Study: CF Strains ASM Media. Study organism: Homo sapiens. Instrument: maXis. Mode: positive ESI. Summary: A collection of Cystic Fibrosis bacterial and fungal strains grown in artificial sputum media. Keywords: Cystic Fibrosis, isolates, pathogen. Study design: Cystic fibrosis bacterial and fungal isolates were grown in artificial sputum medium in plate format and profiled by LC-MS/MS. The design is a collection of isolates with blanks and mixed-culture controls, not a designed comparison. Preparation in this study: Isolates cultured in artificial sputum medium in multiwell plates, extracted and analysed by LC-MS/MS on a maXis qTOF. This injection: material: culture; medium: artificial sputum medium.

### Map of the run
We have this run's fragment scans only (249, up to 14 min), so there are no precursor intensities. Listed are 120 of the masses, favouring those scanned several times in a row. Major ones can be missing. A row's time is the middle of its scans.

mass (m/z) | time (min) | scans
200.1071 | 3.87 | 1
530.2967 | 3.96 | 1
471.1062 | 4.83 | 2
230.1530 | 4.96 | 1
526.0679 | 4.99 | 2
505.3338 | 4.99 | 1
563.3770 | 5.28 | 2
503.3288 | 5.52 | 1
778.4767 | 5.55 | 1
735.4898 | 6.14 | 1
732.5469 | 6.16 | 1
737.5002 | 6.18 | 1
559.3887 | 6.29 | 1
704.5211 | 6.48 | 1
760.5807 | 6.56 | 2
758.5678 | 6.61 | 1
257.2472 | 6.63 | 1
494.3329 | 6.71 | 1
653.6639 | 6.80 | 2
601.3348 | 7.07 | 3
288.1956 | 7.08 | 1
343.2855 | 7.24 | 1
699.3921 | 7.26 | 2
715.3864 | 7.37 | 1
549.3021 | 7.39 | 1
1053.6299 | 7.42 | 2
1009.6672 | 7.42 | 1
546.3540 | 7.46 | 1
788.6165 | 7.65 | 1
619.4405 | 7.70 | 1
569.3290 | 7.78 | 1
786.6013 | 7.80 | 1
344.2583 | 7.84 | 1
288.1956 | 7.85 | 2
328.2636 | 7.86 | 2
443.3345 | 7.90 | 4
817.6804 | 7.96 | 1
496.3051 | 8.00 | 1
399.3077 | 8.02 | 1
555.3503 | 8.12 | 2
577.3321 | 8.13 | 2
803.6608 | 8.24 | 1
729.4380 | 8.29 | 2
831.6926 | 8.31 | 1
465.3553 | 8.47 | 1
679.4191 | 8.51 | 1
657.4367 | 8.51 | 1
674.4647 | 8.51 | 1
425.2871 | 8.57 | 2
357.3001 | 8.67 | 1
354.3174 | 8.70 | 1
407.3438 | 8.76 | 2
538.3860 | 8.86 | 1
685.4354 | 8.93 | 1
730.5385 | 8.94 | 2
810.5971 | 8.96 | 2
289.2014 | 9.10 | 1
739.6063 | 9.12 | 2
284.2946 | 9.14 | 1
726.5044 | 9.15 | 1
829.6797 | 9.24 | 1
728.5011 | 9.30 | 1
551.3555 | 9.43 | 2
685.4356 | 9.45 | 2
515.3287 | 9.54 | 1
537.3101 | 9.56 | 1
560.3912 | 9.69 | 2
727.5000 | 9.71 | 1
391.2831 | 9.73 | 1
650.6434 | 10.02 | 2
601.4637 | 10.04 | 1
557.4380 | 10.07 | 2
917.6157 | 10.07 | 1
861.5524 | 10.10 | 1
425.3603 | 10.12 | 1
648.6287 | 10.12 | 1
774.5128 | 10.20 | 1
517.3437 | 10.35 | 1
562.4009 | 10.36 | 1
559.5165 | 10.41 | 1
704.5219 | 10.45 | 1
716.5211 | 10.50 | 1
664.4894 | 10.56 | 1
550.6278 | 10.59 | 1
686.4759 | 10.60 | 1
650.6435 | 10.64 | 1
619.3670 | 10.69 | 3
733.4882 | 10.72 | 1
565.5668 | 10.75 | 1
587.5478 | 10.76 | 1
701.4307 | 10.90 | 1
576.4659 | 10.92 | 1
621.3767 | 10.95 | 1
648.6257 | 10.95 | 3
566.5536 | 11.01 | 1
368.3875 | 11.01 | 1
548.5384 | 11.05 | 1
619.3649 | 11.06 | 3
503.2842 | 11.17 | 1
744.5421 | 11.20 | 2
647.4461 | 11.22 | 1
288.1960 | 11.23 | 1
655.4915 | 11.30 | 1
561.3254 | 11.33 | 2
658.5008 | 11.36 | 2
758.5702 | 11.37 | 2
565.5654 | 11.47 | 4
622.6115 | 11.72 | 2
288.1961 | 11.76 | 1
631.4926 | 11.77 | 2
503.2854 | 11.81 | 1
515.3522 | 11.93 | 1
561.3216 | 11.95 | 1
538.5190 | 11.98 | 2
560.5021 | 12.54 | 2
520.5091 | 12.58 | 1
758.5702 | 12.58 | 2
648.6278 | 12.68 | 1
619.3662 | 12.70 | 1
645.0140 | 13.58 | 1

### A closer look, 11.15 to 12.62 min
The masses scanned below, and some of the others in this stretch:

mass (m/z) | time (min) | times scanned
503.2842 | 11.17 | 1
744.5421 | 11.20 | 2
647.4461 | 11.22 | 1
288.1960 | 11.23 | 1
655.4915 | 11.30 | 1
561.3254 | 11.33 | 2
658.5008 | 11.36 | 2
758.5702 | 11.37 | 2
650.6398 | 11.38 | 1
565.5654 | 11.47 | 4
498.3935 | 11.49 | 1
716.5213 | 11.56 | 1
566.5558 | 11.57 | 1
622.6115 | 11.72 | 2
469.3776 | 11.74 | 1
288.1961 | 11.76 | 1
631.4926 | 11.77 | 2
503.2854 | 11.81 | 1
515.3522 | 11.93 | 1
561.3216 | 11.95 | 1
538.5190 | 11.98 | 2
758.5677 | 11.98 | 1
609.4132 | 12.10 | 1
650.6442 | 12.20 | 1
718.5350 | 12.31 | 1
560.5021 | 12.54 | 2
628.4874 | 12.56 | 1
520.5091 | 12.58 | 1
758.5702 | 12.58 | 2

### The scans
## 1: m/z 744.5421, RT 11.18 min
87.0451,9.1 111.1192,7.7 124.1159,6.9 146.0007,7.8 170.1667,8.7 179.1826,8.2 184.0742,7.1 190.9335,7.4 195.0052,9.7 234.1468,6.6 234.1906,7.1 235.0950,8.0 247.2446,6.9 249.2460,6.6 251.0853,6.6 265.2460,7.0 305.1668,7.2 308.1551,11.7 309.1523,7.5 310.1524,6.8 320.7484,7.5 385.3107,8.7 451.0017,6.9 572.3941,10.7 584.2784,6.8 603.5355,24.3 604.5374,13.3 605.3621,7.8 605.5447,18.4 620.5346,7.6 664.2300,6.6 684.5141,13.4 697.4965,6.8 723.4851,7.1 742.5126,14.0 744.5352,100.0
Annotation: Fragments with one fitting formula: 87.0451 C4H7O2+.

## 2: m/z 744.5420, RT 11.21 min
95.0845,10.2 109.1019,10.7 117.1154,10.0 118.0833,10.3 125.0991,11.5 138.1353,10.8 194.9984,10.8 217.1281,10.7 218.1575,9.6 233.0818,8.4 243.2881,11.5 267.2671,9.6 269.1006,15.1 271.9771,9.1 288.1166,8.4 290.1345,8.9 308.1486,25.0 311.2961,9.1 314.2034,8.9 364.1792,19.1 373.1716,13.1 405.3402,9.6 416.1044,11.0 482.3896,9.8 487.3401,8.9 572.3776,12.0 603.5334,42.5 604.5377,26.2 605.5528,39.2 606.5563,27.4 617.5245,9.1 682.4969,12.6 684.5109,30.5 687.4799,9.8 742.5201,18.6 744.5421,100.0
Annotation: Fragments with one fitting formula: 109.1019 C8H13+.

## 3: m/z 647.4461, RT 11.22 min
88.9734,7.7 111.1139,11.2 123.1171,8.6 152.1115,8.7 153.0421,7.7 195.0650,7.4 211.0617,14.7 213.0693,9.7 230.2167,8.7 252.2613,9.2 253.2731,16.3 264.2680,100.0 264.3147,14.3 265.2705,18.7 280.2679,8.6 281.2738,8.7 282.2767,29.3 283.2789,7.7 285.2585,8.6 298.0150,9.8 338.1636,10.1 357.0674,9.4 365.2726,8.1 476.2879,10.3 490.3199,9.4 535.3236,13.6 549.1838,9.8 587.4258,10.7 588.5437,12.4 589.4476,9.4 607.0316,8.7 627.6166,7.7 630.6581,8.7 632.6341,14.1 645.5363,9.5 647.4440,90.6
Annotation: Mass differences fit C2H4O2 to 587.4258. Fragments with one fitting formula: 123.1171 C9H15+.

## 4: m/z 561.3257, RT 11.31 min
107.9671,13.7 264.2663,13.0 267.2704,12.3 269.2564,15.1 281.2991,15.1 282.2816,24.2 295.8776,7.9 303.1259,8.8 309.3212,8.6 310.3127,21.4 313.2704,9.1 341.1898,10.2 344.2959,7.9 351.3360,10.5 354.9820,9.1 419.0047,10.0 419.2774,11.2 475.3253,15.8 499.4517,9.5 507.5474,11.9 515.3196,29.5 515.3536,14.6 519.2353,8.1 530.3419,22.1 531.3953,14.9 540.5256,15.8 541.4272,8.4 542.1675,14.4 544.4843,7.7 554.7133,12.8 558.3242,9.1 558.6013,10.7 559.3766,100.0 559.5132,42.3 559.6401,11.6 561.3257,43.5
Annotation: Mass differences fit CH2O2 to 515.3196, C3H2O3 to 475.3253.

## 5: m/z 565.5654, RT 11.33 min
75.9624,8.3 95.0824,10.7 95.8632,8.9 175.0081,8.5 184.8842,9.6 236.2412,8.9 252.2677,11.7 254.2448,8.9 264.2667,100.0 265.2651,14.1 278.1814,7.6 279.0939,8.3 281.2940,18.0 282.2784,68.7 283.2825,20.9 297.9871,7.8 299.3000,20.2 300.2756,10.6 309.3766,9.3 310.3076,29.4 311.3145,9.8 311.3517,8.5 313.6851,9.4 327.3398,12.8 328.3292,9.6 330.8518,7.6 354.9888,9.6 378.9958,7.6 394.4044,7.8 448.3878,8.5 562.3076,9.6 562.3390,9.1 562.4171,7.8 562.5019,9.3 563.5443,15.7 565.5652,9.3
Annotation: [M+H]+ of C36H72N2O2; a weak lead is CCCCCCCCCCCCCC=CC(O)C(CN)NC(=O)CCCCCCCCCCCCCCCCC or something close to it. A better scan would help confirm this. Confidence 0.58.
Annotated peaks: 565.5652 C36H73N2O2+ (precursor); 394.4044 C26H52NO+; 327.3398 C20H43N2O+; 282.2784 C18H36NO+; 281.2940 C18H37N2+; 265.2651 C17H33N2+; 264.2667 C18H34N+; 252.2677 C17H34N+

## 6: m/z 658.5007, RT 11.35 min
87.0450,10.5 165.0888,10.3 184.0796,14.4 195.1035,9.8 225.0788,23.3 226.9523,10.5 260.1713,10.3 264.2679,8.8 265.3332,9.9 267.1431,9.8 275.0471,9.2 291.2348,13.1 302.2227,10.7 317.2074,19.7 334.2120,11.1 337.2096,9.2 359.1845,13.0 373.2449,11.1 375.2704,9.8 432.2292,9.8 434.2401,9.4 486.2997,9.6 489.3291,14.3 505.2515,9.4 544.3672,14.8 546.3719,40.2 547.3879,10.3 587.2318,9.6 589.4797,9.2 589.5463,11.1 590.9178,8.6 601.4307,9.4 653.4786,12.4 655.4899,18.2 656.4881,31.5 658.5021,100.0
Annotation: Best ion formula, uncertain: C38H69NNaO6+. This ion alone may not settle the call.

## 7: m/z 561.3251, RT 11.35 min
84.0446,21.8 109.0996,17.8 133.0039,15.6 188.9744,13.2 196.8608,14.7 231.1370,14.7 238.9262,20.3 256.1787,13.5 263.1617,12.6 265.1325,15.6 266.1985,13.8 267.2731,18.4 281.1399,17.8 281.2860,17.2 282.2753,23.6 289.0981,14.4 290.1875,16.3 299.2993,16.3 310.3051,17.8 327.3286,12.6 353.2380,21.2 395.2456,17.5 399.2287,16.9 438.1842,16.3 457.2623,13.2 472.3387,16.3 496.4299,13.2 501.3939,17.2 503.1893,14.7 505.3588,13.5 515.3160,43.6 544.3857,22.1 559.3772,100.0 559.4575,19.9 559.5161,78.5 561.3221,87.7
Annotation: Fragments with one fitting formula: 84.0446 C4H6NO+. Often a marker: 84.0446 (glutamate or glutamine fragment); isomers are possible.

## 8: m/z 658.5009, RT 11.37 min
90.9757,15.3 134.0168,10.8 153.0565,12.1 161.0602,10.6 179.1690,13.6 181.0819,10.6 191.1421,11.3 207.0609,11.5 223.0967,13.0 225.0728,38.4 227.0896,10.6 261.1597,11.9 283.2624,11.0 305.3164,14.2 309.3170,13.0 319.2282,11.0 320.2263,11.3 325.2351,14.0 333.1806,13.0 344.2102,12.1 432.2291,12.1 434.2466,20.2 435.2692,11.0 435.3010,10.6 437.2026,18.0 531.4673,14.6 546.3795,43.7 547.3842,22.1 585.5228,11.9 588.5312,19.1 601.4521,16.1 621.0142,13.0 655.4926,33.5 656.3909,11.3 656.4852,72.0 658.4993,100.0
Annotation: Best ion formula, uncertain: C38H69NNaO6+. This ion alone may not settle the call.

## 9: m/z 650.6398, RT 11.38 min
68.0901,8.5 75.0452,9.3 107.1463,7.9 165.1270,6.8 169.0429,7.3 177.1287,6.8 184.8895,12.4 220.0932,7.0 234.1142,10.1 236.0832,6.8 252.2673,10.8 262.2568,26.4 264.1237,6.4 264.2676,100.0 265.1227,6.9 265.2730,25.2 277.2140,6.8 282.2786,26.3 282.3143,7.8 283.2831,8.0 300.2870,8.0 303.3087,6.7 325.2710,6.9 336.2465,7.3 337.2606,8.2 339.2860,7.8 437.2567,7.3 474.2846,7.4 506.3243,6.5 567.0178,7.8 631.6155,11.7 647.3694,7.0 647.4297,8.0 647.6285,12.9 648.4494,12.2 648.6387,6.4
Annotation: Best ion formula, uncertain: C42H84NO3+. A better scan would help confirm this. Confidence 0.80.
Annotated peaks: 282.3143 C19H40N+; 282.2786 C18H36NO+; 277.2140 C18H29O2+; 264.2676 C18H34N+; 252.2673 C17H34N+; 177.1287 C12H17O+; 165.1270 C11H17O+; 75.0452 C3H7O2+

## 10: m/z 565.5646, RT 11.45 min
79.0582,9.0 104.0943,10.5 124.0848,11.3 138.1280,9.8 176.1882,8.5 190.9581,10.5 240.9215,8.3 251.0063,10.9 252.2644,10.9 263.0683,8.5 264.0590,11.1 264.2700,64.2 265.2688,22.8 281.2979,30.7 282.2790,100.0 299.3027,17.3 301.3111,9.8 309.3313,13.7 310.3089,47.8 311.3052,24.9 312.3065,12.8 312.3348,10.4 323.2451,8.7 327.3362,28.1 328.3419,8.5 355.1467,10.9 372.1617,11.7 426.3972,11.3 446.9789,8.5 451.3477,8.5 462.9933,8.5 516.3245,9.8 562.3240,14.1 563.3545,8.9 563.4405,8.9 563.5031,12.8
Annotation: [M+H]+ of C36H72N2O2; a weak lead is N-[2-(hexadecanoylamino)ethyl]octadecanamide, CCCCCCCCCCCCCCCCCC(=O)NCCNC(=O)CCCCCCCCCCCCCCC or something close to it. A better scan would help confirm this. Confidence 0.60.
Annotated peaks: 327.3362 C20H43N2O+; 311.3052 C19H39N2O+; 310.3089 C20H40NO+; 301.3111 C19H41O2+; 282.2790 C18H36NO+; 264.2700 C18H34N+; 138.1280 C9H16N+

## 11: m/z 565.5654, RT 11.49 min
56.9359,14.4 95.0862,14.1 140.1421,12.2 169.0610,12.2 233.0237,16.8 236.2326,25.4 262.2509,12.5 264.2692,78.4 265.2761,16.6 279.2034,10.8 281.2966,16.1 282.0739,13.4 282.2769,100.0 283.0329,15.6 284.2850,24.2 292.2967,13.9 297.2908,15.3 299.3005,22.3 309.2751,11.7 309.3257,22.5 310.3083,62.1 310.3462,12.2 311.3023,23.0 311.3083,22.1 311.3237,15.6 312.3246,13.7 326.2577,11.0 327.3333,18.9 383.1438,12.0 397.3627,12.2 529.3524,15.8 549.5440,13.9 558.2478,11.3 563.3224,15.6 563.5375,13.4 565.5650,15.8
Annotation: [M+H]+ of C36H72N2O2; a weak lead is N-[2-(hexadecanoylamino)ethyl]octadecanamide, CCCCCCCCCCCCCCCCCC(=O)NCCNC(=O)CCCCCCCCCCCCCCC or something close to it. A better scan would help confirm this. Confidence 0.59.
Annotated peaks: 565.5650 C36H73N2O2+ (precursor); 312.3246 C20H42NO+; 311.3083 C19H39N2O+; 310.3462 C21H44N+; 310.3083 C20H40NO+; 309.3257 C20H41N2+; 297.2908 C18H37N2O+; 282.2769 C18H36NO+; 281.2966 C18H37N2+; 264.2692 C18H34N+; 262.2509 C18H32N+; 140.1421 C9H18N+; 95.0862 C7H11+

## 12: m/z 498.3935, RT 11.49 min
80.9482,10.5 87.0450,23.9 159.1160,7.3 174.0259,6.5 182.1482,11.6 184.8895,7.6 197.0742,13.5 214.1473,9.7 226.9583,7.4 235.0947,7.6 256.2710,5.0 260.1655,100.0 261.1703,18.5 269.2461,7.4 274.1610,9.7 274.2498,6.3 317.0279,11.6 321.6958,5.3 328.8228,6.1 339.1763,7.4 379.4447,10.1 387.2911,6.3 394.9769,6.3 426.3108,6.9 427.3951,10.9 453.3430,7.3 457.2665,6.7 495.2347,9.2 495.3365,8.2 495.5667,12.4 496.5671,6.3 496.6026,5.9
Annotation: Best ion formula, uncertain: C32H52NO3+. Confidence 0.84.
Annotated peaks: 427.3951 C30H51O+ (loss of C2HNO2); 387.2911 C25H39O3+; 269.2461 C17H33O2+; 260.1655 C16H22NO2+; 159.1160 C12H15+; 87.0450 C4H7O2+

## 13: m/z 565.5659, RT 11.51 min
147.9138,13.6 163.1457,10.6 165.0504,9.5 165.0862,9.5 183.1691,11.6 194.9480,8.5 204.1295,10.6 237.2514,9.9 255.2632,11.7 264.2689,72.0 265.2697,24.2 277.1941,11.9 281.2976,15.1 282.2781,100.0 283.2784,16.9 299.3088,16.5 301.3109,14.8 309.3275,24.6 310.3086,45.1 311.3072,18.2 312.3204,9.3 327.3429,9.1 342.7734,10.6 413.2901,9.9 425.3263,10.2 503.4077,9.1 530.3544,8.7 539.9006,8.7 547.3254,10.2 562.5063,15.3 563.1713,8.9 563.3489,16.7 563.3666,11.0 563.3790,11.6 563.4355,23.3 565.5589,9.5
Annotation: [M+H]+ of C36H72N2O2; a weak lead is N-[2-(hexadecanoylamino)ethyl]octadecanamide, CCCCCCCCCCCCCCCCCC(=O)NCCNC(=O)CCCCCCCCCCCCCCC or something close to it. A better scan would help confirm this. Confidence 0.60.
Annotated peaks: 311.3072 C19H39N2O+; 310.3086 C20H40NO+; 309.3275 C20H41N2+; 301.3109 C19H41O2+; 282.2781 C18H36NO+; 281.2976 C18H37N2+; 264.2689 C18H34N+

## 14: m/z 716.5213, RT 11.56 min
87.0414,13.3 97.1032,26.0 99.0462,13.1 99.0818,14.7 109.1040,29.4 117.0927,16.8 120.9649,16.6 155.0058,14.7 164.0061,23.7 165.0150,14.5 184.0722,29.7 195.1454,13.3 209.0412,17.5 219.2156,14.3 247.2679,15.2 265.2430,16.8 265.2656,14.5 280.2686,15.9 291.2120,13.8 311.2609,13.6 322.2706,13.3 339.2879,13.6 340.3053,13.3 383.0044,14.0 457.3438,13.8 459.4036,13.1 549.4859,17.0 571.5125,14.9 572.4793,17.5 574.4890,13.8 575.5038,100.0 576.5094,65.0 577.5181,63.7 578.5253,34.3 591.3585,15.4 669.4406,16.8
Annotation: Composition C39H75NO8P+; not identified further.

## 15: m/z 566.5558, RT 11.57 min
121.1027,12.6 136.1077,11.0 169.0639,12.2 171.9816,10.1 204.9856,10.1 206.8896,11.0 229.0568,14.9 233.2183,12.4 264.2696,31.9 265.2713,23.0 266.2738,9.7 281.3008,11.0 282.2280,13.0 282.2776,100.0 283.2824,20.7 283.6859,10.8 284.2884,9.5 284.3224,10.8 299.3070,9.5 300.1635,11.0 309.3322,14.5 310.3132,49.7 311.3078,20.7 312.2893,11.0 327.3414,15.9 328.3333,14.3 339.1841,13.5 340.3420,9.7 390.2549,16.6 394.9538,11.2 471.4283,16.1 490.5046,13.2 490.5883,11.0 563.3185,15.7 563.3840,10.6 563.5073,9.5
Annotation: Composition C36H72NO3+; not identified further. A better scan would help confirm this. Some main peaks are unassigned, so the spectrum may be mixed.

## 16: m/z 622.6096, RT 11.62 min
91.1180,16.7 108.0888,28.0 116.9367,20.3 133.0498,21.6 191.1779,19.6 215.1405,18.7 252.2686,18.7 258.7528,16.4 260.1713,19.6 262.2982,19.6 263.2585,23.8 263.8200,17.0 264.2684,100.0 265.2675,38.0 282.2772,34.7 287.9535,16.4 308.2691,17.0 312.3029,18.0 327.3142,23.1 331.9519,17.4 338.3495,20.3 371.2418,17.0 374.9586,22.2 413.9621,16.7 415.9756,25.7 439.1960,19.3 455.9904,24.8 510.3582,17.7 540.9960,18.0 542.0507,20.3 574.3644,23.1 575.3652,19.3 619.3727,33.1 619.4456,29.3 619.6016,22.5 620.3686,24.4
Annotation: Best ion formula, uncertain: C40H80NO3+. A better scan would help confirm this. Some main peaks are unassigned, so the spectrum may be mixed.

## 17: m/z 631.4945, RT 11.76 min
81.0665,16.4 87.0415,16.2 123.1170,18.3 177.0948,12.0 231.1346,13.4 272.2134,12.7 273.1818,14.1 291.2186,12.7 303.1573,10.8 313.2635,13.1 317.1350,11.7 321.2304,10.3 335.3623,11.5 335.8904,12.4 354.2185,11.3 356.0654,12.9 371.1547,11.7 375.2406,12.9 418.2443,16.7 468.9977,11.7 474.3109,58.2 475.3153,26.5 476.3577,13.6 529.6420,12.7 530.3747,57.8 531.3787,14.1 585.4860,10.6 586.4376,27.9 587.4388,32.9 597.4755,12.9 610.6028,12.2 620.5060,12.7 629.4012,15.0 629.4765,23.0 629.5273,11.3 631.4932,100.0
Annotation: Mass differences fit C2H7N to 586.4376, CH2O2 to 585.4860. Fragments with one fitting formula: 123.1170 C9H15+.

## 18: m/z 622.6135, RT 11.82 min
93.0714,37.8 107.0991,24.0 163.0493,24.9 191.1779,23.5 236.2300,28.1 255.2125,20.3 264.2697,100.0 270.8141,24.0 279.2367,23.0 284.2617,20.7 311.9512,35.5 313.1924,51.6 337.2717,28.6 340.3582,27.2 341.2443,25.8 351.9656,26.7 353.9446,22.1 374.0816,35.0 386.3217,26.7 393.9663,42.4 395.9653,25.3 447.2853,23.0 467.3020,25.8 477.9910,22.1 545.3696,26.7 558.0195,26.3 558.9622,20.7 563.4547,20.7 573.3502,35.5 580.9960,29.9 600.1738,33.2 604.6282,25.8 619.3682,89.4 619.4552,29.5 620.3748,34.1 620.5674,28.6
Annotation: Best ion formula, uncertain: C40H80NO3+.

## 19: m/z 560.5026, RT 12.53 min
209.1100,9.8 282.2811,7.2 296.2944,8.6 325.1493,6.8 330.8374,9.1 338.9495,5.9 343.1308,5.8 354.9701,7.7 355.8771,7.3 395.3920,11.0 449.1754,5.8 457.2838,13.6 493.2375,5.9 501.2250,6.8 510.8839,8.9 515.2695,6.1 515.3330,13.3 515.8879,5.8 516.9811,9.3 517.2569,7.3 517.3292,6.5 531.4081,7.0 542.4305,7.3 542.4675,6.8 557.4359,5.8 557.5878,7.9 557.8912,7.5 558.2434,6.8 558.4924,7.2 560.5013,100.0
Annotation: Best ion formula, uncertain: C34H67NNaO3+. This ion alone may not settle the call.

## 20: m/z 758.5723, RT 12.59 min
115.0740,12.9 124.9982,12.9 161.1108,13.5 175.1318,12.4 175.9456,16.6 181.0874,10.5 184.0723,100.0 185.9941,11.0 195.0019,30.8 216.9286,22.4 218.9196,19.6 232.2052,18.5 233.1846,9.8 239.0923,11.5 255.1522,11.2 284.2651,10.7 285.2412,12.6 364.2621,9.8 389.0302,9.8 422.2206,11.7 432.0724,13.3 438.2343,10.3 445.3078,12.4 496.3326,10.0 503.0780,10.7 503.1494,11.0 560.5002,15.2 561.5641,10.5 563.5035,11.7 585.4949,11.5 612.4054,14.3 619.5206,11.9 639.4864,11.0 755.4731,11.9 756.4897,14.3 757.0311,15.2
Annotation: Likely formula C42H80NO8P ([M+H]+, ion C42H81NO8P+). Confidence 0.75.
Annotated peaks: 619.5206 C39H72O3P+; 563.5035 C36H67O4+; 561.5641 C38H73O2+; 445.3078 C24H46O5P+; 285.2412 C17H33O3+; 239.0923 C12H15O5+; 232.2052 C16H26N+; 185.9941 C6H5NO4P+; 184.0723 C5H15NO4P+; 181.0874 C10H13O3+; 175.1318 C9H19O3+; 115.0740 C6H11O2+

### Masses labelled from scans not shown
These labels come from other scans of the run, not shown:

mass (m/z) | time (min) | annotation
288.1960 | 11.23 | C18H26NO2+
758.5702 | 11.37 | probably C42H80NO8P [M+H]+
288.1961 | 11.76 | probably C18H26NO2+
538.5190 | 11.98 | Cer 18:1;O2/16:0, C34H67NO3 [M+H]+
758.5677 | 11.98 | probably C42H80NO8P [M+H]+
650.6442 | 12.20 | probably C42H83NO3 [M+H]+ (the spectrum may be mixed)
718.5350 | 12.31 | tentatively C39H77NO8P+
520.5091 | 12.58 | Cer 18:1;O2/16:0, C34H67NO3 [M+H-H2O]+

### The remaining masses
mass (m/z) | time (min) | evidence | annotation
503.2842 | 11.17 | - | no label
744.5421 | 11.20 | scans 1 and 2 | no label
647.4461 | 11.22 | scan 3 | no label
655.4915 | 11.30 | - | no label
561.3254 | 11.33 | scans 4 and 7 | no label
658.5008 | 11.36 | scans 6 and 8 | tentatively C38H69NNaO6+
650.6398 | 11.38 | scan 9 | tentatively C42H84NO3+
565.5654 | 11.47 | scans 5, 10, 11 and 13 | tentatively CCCCCCCCCCCCCC=CC(O)C(CN)NC(=O)CCCCCCCCCCCCCCCCC or an isomer, C36H72N2O2 [M+H]+
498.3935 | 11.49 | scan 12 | tentatively C32H52NO3+
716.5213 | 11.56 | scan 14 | probably C39H75NO8P+
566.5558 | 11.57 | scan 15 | probably C36H72NO3+ (the spectrum may be mixed)
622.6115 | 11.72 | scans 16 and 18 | tentatively C40H80NO3+ (the spectrum may be mixed)
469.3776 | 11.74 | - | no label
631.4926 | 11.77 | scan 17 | no label
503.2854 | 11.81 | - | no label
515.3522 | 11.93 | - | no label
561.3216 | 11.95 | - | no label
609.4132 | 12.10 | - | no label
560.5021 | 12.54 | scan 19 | tentatively C34H67NNaO3+
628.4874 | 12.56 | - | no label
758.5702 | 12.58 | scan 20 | probably C42H80NO8P [M+H]+